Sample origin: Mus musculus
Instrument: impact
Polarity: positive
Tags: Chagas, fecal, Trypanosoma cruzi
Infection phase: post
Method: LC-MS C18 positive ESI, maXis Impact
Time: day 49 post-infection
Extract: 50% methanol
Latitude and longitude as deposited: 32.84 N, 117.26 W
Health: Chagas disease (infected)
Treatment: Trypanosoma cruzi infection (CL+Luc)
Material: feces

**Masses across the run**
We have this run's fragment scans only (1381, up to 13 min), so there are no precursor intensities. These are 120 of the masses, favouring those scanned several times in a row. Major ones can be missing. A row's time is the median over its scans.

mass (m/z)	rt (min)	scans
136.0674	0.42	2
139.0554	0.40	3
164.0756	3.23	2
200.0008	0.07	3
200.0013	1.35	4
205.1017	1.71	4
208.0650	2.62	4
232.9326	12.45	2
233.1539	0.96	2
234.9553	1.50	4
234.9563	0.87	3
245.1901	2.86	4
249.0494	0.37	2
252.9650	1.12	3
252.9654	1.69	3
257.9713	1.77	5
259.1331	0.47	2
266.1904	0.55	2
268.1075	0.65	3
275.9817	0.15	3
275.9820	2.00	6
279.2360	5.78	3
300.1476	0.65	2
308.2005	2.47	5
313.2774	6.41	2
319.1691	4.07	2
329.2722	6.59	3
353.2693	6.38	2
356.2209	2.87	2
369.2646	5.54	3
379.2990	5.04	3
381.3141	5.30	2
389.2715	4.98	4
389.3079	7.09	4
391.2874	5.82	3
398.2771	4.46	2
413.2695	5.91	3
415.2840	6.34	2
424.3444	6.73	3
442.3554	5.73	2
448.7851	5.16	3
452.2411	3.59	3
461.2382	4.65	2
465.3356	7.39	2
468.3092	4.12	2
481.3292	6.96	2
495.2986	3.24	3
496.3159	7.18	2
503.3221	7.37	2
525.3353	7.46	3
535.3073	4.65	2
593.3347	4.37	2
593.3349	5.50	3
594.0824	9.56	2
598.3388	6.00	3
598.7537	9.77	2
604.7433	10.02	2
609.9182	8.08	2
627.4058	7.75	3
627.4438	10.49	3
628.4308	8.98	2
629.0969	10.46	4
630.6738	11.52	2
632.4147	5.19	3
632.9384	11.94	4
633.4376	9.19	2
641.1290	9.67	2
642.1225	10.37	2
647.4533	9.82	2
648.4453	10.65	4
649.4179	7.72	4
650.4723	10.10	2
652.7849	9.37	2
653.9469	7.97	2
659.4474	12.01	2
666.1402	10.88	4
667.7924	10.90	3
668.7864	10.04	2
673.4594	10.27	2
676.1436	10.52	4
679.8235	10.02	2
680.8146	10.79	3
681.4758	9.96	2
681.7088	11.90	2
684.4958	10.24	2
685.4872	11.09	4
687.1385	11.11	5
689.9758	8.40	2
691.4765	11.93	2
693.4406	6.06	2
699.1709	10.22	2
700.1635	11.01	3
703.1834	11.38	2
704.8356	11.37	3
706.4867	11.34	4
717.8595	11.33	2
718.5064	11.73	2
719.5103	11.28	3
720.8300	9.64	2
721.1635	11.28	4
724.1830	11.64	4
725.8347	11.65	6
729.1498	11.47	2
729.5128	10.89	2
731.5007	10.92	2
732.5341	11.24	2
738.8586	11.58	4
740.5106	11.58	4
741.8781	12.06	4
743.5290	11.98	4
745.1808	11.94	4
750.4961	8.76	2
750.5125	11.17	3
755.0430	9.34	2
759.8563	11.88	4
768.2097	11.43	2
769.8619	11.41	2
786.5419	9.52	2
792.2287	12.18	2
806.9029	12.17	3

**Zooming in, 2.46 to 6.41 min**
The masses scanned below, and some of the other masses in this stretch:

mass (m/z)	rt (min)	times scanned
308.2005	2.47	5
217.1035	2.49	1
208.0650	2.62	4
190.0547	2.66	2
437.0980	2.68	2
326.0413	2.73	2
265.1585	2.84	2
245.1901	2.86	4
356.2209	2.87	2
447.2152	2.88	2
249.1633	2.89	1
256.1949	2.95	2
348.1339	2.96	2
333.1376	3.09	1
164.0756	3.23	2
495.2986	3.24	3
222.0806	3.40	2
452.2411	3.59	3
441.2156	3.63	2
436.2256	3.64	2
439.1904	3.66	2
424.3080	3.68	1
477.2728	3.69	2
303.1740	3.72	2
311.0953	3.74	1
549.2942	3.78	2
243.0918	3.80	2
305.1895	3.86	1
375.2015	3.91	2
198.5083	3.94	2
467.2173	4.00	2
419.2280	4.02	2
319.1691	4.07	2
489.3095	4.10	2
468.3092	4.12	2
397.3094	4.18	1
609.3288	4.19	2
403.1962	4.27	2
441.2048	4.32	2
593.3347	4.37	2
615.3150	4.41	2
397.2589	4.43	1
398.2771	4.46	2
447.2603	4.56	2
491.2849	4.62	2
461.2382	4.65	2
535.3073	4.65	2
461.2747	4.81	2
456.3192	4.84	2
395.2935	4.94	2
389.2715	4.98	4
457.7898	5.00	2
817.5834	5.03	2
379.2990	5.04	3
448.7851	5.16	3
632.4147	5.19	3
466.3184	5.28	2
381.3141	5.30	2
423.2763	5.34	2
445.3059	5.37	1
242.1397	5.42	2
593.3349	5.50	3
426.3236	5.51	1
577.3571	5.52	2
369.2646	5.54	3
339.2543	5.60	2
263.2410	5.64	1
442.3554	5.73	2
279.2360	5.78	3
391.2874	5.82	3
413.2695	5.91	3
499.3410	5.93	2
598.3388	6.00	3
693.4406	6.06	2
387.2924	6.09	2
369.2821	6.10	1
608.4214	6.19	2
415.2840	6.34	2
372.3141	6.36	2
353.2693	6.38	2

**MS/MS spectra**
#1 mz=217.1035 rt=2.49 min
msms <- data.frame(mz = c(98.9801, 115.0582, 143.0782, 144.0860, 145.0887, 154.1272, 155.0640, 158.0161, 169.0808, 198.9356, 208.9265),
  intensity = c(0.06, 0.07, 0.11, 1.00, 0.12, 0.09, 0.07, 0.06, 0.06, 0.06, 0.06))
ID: Ranked ion formulas (unconfirmed): C9H17N2O2S+, score 0.12. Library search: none.

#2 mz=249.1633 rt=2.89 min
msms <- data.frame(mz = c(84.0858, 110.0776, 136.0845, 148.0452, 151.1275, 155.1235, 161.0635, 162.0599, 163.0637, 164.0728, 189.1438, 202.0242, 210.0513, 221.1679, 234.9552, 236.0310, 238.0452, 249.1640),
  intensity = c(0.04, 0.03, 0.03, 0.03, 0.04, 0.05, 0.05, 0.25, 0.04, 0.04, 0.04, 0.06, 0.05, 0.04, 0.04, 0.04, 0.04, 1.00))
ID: Mass differences fit CO to 221.1679, C2H4O2 to 189.1438. No formula scored well. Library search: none.

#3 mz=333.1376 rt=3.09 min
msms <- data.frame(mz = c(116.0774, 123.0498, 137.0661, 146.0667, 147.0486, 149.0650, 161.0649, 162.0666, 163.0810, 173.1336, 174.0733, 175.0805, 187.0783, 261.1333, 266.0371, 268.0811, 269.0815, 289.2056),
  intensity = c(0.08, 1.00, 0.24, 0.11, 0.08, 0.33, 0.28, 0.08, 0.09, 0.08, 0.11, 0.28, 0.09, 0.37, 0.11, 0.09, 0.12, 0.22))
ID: Probably not a sample metabolite as such: calcium adduct ion, CaC14H28NO3Cl+.

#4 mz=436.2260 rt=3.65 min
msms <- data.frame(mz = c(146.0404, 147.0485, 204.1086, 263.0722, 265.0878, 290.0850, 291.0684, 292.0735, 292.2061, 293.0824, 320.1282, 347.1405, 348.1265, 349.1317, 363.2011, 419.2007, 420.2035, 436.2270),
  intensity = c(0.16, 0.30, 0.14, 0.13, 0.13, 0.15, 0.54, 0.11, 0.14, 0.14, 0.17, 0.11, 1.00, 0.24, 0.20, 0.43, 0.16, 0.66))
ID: Likely formula C25H29N3O4 ([M+H]+, ion C25H30N3O4+).
Ranked candidates for C25H29N3O4 [M+H]+:
  0.18 Cadabicine, O=C1C=Cc2ccc(O)c(c2)Oc2ccc(cc2)C=CC(=O)NCCCNCCCCN1
  0.08 O=C1C=Cc2ccc(cc2)Oc2cc(ccc2O)C=CC(=O)NCCCNCCCCN1 (in silico)
  0.74 other
Annotated peaks:
  263.0722: C17H11O3+
  265.0878: C17H13O3+
  290.0850: C18H12NO3+
  291.0684: C18H11O4+
  293.0824: C18H13O4+
  320.1282: C20H18NO3+
  347.1405: C21H19N2O3+ (loss of C4H11NO)
  348.1265: C21H18NO4+ (loss of C4H12N2)
  363.2011: C24H27O3+ (loss of CH3N3O)
  419.2007: C25H27N2O4+ (loss of NH3)
  436.2270: precursor

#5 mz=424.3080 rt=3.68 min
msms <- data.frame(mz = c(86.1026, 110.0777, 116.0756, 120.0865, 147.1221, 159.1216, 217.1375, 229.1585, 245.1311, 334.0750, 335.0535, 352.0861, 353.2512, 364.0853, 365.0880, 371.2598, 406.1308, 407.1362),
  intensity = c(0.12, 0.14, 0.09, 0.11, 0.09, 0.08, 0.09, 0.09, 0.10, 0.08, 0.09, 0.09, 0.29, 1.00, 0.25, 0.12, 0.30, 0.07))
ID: Ion formula probably C24H42NO5+. Much of the strong signal is not assigned to this ion.

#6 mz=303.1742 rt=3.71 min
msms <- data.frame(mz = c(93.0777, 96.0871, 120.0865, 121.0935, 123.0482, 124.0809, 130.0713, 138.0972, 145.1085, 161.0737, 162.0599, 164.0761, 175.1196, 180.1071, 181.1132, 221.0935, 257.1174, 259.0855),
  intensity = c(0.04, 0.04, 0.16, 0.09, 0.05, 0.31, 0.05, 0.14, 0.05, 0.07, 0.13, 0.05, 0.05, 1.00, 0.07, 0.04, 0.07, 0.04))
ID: Ion formula probably C17H23N2O3+. A better scan would help confirm this. Much of the strong signal is not assigned to this ion.

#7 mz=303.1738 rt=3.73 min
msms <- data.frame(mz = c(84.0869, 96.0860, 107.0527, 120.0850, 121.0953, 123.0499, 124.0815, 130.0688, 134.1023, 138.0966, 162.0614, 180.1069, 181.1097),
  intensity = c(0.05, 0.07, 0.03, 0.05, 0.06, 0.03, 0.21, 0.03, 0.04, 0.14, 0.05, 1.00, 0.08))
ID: Ion formula probably C17H23N2O3+. A better scan would help confirm this. Much of the strong signal is not assigned to this ion.

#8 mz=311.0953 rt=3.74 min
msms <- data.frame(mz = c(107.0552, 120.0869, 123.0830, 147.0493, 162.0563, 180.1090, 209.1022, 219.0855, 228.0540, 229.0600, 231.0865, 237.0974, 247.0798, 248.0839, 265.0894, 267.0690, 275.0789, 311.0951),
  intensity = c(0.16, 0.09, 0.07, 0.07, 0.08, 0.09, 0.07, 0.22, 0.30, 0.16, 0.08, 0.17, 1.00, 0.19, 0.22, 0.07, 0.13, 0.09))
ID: Mass differences fit CH2O2 to 265.0894, CH2O2 + H2O to 247.0798. No formula scored well. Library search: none.

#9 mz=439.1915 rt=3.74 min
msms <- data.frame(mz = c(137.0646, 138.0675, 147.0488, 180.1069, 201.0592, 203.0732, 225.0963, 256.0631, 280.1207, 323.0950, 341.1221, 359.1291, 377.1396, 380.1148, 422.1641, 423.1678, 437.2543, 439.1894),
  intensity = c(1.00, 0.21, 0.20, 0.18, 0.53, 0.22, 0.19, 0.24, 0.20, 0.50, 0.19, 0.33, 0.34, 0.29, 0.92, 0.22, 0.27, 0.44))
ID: Ion formula probably C24H27N2O6+. A better scan would help confirm this.
Annotated peaks:
  203.0732: C12H11O3+
  256.0631: C14H10NO4+
  280.1207: C14H18NO5+
  323.0950: C19H15O5+
  341.1221: C23H17O3+
  377.1396: C23H21O5+ (loss of CH6N2O)
  380.1148: C21H18NO6+ (loss of C3H9N)
  422.1641: C24H24NO6+ (loss of NH3)
  439.1894: precursor

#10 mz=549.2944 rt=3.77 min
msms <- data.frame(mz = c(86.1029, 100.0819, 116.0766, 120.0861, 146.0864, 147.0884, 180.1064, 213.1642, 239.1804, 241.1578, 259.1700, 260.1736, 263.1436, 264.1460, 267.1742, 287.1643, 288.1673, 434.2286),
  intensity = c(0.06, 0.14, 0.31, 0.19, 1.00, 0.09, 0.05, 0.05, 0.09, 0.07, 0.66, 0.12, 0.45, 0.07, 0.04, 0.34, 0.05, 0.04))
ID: Ion formula probably C27H41N4O8+.

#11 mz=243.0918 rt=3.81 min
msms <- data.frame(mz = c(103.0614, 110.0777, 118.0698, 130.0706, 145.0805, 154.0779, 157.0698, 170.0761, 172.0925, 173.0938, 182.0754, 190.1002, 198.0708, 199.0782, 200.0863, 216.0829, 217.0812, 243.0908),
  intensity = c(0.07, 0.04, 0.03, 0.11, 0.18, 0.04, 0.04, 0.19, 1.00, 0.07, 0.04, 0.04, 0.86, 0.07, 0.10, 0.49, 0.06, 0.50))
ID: Ion formula probably C17H11N2+. Possibly formed in the source. Much of the strong signal is not assigned to this ion.

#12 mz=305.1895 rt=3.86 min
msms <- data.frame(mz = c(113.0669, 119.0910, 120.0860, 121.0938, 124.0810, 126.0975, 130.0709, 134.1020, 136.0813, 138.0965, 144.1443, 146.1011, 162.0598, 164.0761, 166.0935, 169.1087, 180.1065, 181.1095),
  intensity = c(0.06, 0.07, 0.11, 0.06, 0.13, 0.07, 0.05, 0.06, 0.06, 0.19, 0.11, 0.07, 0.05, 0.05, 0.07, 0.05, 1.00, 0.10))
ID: Ion formula probably C17H25N2O3+. A better scan would help confirm this. Much of the strong signal is not assigned to this ion.

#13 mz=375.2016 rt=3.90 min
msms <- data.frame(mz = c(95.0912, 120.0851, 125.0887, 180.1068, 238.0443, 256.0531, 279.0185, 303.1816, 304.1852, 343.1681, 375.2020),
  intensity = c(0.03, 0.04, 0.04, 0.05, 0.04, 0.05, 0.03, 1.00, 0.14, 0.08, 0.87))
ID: Likely formula C16H32O8 ([M+Na]+, ion C16H32NaO8+). Likely class: Carboxylic acids and derivatives. A better scan would help confirm this.
Ranked candidates for C16H32O8 [M+Na]+:
  0.09 CCCOCCOCCOCCOCCOCCOCCC(=O)O
  0.04 CC(C)OCCOCCOCCOCCOCCOCCC(=O)O
  0.87 other

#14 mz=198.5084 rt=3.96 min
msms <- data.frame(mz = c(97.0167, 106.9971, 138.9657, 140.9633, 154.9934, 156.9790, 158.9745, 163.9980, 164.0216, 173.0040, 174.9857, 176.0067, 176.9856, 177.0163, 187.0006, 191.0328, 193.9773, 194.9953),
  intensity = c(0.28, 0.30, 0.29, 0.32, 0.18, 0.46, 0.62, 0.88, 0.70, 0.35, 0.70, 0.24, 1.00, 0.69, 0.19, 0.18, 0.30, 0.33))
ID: Likely inorganic or metal-containing ion. A better scan would help confirm this.

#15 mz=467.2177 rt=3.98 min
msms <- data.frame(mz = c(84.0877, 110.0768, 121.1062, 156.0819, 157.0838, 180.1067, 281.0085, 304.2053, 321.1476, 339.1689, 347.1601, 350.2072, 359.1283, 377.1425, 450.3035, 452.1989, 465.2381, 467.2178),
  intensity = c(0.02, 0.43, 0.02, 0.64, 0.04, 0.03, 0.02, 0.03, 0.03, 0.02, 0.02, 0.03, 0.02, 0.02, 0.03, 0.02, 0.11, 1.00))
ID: Ion formula probably C24H32N2NaO6+. Another ion of the same compound would help confirm this.
Annotated peaks:
  156.0819: C11H10N+
  467.2178: precursor

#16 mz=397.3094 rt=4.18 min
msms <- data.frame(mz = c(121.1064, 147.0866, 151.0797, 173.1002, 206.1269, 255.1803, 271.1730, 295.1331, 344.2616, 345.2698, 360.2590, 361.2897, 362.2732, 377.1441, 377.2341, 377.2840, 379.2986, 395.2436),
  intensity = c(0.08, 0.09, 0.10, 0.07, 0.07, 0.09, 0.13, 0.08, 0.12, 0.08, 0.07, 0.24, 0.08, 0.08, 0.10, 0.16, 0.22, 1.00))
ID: Mass differences fit H2O to 379.2986, 2 H2O to 361.2897. No formula scored well. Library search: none.

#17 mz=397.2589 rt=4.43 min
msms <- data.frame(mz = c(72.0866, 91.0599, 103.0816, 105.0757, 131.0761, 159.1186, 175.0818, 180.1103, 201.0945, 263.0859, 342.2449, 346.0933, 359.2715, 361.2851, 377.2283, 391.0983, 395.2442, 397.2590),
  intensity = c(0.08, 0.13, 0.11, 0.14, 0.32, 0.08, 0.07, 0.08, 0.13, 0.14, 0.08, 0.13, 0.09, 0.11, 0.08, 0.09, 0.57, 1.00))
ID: Mass differences fit HCl to 361.2851. By mass alone: 159.1186 C12H15+. No formula scored well. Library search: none.

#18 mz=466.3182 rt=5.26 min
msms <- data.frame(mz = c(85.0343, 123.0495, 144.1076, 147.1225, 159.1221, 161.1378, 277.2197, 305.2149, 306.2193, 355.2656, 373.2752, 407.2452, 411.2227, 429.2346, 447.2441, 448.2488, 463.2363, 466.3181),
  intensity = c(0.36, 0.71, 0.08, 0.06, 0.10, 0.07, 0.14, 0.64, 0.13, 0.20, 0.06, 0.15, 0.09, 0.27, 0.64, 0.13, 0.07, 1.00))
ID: The ion is C26H44NO6+.

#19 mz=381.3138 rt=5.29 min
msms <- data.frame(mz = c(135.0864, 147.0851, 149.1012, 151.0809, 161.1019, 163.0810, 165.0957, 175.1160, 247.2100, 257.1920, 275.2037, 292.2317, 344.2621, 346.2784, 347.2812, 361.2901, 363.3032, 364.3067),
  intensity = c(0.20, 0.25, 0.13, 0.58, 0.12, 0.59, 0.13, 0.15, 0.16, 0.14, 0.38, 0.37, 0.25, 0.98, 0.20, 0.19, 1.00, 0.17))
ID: Ion formula probably C22H41N2O3+. A better scan would help confirm this. Much of the strong signal is not assigned to this ion.

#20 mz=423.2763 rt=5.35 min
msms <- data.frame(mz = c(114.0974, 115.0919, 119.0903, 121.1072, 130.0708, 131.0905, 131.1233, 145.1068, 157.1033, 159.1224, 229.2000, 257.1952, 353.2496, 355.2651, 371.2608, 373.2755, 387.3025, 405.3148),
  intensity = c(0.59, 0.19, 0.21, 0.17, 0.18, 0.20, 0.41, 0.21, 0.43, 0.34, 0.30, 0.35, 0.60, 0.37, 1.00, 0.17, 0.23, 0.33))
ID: The ion is C24H39O6+. Much of the strong signal is not assigned to this ion.

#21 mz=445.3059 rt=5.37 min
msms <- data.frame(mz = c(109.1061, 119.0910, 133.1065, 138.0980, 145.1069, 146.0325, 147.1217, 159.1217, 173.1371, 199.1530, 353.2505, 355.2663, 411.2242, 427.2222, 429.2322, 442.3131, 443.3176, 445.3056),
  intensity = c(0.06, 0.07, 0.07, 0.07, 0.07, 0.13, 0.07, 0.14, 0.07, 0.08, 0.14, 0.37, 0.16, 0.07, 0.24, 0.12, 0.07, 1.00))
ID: Ion formula probably C24H42N2NaO4+. Another ion of the same compound would help confirm this.

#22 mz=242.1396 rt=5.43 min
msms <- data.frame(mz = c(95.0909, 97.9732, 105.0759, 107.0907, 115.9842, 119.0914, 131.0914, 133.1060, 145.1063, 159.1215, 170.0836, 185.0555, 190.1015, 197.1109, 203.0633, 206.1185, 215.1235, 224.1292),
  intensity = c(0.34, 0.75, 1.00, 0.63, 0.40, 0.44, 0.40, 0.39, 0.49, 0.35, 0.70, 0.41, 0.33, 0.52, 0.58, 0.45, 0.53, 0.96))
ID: Ion formula probably C12H20NO4+. A better scan would help confirm this. Much of the strong signal is not assigned to this ion.

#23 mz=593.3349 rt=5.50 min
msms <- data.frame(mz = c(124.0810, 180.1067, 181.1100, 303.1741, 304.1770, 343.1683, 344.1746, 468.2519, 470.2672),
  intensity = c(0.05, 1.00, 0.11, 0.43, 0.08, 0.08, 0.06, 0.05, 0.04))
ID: The ion is C33H45N4O6+.

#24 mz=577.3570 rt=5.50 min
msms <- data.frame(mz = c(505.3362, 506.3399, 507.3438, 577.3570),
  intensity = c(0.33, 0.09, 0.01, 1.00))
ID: Likely formula C27H54O11 ([M+Na]+, ion C27H54NaO11+). Likely class: Organooxygen compounds. Another ion of the same compound would help confirm this.

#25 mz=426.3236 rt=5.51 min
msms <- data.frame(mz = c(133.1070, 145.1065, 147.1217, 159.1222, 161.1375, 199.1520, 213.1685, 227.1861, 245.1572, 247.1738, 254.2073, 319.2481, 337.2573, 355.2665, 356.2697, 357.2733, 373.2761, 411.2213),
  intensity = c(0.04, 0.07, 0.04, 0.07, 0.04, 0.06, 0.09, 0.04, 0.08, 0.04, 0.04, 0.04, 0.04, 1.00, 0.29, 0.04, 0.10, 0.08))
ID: Likely cholic acid, CC(CCC(=O)O)C1CCC2C3C(O)CC4CC(O)CCC4(C)C3CC(O)C12C or a close isomer (C24H40O5, [M+NH4]+). Likely class: Steroids and steroid derivatives. A better scan would help confirm this.
Ranked candidates for C24H40O5 [M+NH4]+:
  0.10 cholic acid, CC(CCC(=O)O)C1CCC2C3C(O)CC4CC(O)CCC4(C)C3CC(O)C12C
  0.05 1,3,12-Trihydroxycholan-24-oic acid, CC(CCC(=O)O)C1CCC2C3CCC4CC(O)CC(O)C4(C)C3CC(O)C12C
  0.03 CC(CCC(=O)O)C1CC(O)C2C3CCC4CC(O)CCC4(C)C3C(O)CC12C
  0.82 other
Annotated peaks:
  319.2481: C17H35O5+
  355.2665: C24H35O2+
  373.2761: C24H37O3+ (loss of 2 H2O + NH3)

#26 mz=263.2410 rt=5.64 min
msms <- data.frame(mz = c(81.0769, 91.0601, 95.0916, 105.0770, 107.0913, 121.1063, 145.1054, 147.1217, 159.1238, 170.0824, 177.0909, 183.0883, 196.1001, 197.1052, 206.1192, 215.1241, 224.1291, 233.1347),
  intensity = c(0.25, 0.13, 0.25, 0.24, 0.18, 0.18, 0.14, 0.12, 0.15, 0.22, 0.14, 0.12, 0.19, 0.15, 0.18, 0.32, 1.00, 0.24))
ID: No formula scored well. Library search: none.

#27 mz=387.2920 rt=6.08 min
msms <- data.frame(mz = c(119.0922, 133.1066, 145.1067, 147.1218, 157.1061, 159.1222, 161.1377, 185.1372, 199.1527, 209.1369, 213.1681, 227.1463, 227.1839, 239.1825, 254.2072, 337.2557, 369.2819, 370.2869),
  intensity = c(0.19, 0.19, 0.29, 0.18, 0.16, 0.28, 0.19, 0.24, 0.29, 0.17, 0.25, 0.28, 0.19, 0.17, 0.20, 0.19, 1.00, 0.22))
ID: The ion is C25H39O3+. A better scan would help confirm this. Much of the strong signal is not assigned to this ion.

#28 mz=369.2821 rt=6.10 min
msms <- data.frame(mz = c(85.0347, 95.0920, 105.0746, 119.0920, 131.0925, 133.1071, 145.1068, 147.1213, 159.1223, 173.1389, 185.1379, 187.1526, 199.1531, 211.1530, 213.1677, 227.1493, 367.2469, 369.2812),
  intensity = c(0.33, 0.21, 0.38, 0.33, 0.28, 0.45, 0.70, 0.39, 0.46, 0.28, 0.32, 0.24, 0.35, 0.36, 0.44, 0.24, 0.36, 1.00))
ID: Ion formula probably C25H37O2+. Much of the strong signal is not assigned to this ion.

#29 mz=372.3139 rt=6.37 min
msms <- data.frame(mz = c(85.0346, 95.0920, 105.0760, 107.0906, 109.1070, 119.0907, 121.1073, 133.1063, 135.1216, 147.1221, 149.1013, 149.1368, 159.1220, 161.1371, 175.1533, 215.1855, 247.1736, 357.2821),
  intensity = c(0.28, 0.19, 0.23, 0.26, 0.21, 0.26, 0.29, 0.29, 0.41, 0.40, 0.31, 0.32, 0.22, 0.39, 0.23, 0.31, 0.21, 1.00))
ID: The ion is C21H42NO4+. A better scan would help confirm this. Much of the strong signal is not assigned to this ion.

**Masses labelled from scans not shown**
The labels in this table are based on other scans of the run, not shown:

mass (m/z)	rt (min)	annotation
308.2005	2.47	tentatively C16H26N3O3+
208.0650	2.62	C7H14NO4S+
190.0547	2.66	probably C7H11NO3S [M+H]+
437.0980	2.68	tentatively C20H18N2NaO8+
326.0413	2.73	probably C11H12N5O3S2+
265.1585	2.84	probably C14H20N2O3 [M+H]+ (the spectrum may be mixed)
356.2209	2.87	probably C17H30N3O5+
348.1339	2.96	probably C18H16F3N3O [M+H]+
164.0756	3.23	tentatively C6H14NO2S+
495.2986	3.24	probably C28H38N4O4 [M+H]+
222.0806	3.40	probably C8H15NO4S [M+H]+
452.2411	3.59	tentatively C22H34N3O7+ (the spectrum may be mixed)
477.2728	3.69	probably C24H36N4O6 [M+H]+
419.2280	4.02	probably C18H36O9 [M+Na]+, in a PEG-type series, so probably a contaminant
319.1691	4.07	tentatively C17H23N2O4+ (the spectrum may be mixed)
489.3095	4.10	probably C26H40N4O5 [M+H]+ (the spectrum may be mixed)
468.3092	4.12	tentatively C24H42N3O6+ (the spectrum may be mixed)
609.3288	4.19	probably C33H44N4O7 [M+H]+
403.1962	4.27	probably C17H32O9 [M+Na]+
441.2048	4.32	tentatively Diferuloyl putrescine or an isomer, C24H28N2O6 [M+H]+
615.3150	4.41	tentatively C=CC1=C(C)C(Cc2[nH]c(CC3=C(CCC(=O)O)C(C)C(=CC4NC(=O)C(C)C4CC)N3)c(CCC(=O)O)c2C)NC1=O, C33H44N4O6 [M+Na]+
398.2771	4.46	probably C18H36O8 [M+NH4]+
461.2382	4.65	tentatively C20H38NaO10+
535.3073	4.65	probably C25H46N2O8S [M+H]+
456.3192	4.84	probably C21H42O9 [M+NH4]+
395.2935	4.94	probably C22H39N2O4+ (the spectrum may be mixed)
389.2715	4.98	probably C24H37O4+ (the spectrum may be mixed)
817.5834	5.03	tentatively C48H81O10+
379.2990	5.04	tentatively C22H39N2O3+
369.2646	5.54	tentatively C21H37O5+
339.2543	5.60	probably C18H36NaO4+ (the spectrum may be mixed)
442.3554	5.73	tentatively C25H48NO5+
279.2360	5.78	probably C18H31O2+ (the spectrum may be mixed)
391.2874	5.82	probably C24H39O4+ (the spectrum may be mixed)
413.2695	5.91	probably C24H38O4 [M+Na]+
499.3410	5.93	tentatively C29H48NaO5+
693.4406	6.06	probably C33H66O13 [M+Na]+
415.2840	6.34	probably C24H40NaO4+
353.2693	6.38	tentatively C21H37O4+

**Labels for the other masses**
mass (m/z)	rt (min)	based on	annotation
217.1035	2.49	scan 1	not assigned
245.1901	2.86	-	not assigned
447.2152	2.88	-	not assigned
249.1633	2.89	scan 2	not assigned
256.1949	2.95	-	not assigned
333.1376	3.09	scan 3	probably a calcium adduct ion
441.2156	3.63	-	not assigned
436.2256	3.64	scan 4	probably C25H29N3O4 [M+H]+
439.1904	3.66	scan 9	tentatively C24H27N2O6+
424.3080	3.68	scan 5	tentatively C24H42NO5+ (the spectrum may be mixed)
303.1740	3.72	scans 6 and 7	tentatively C17H23N2O3+ (the spectrum may be mixed)
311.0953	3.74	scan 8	not assigned
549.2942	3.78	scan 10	tentatively C27H41N4O8+
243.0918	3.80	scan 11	tentatively C17H11N2+ (the spectrum may be mixed)
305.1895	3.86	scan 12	tentatively C17H25N2O3+ (the spectrum may be mixed)
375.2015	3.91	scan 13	probably C16H32O8 [M+Na]+, in a PEG-type series, so probably a contaminant
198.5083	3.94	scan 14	probably an inorganic or metal-containing ion
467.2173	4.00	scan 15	tentatively C24H32N2NaO6+
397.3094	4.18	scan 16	not assigned
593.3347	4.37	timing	probably [M+H]+ of the molecule that gives 615.3150 (C33H44N4O6)
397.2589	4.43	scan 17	not assigned
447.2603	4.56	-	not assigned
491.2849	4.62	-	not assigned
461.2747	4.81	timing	probably [M+Na]+ of the molecule that gives 456.3192 (C21H42O9)
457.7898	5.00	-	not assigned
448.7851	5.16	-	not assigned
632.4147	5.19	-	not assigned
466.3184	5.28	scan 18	probably C26H44NO6+
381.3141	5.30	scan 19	tentatively C22H41N2O3+ (the spectrum may be mixed)
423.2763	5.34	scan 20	probably C24H39O6+ (the spectrum may be mixed)
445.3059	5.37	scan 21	tentatively C24H42N2NaO4+
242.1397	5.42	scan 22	tentatively C12H20NO4+ (the spectrum may be mixed)
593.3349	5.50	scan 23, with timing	probably C33H45N4O6+, though it may just be [M+K]+ of the molecule that gives 577.3571 (C27H54O11)
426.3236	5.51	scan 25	likely cholic acid or an isomer, C24H40O5 [M+NH4]+
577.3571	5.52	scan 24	probably C27H54O11 [M+Na]+
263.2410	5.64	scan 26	not assigned
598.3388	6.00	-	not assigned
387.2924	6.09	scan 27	probably C25H39O3+ (the spectrum may be mixed)
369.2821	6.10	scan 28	tentatively C25H37O2+ (the spectrum may be mixed)
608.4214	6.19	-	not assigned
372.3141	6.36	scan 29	probably C21H42NO4+ (the spectrum may be mixed)

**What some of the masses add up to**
- At 4.41 min, 2 masses probably come from one molecule, tentatively C=CC1=C(C)C(Cc2[nH]c(CC3=C(CCC(=O)O)C(C)C(=CC4NC(=O)C(C)C4CC)N3)c(CCC(=O)O)c2C)NC1=O (C33H44N4O6): 615.3150 [M+Na]+ and 593.3347 [M+H]+.
- At 4.84 min, 2 masses probably come from one molecule, C21H42O9: 456.3192 [M+NH4]+ and 461.2747 [M+Na]+.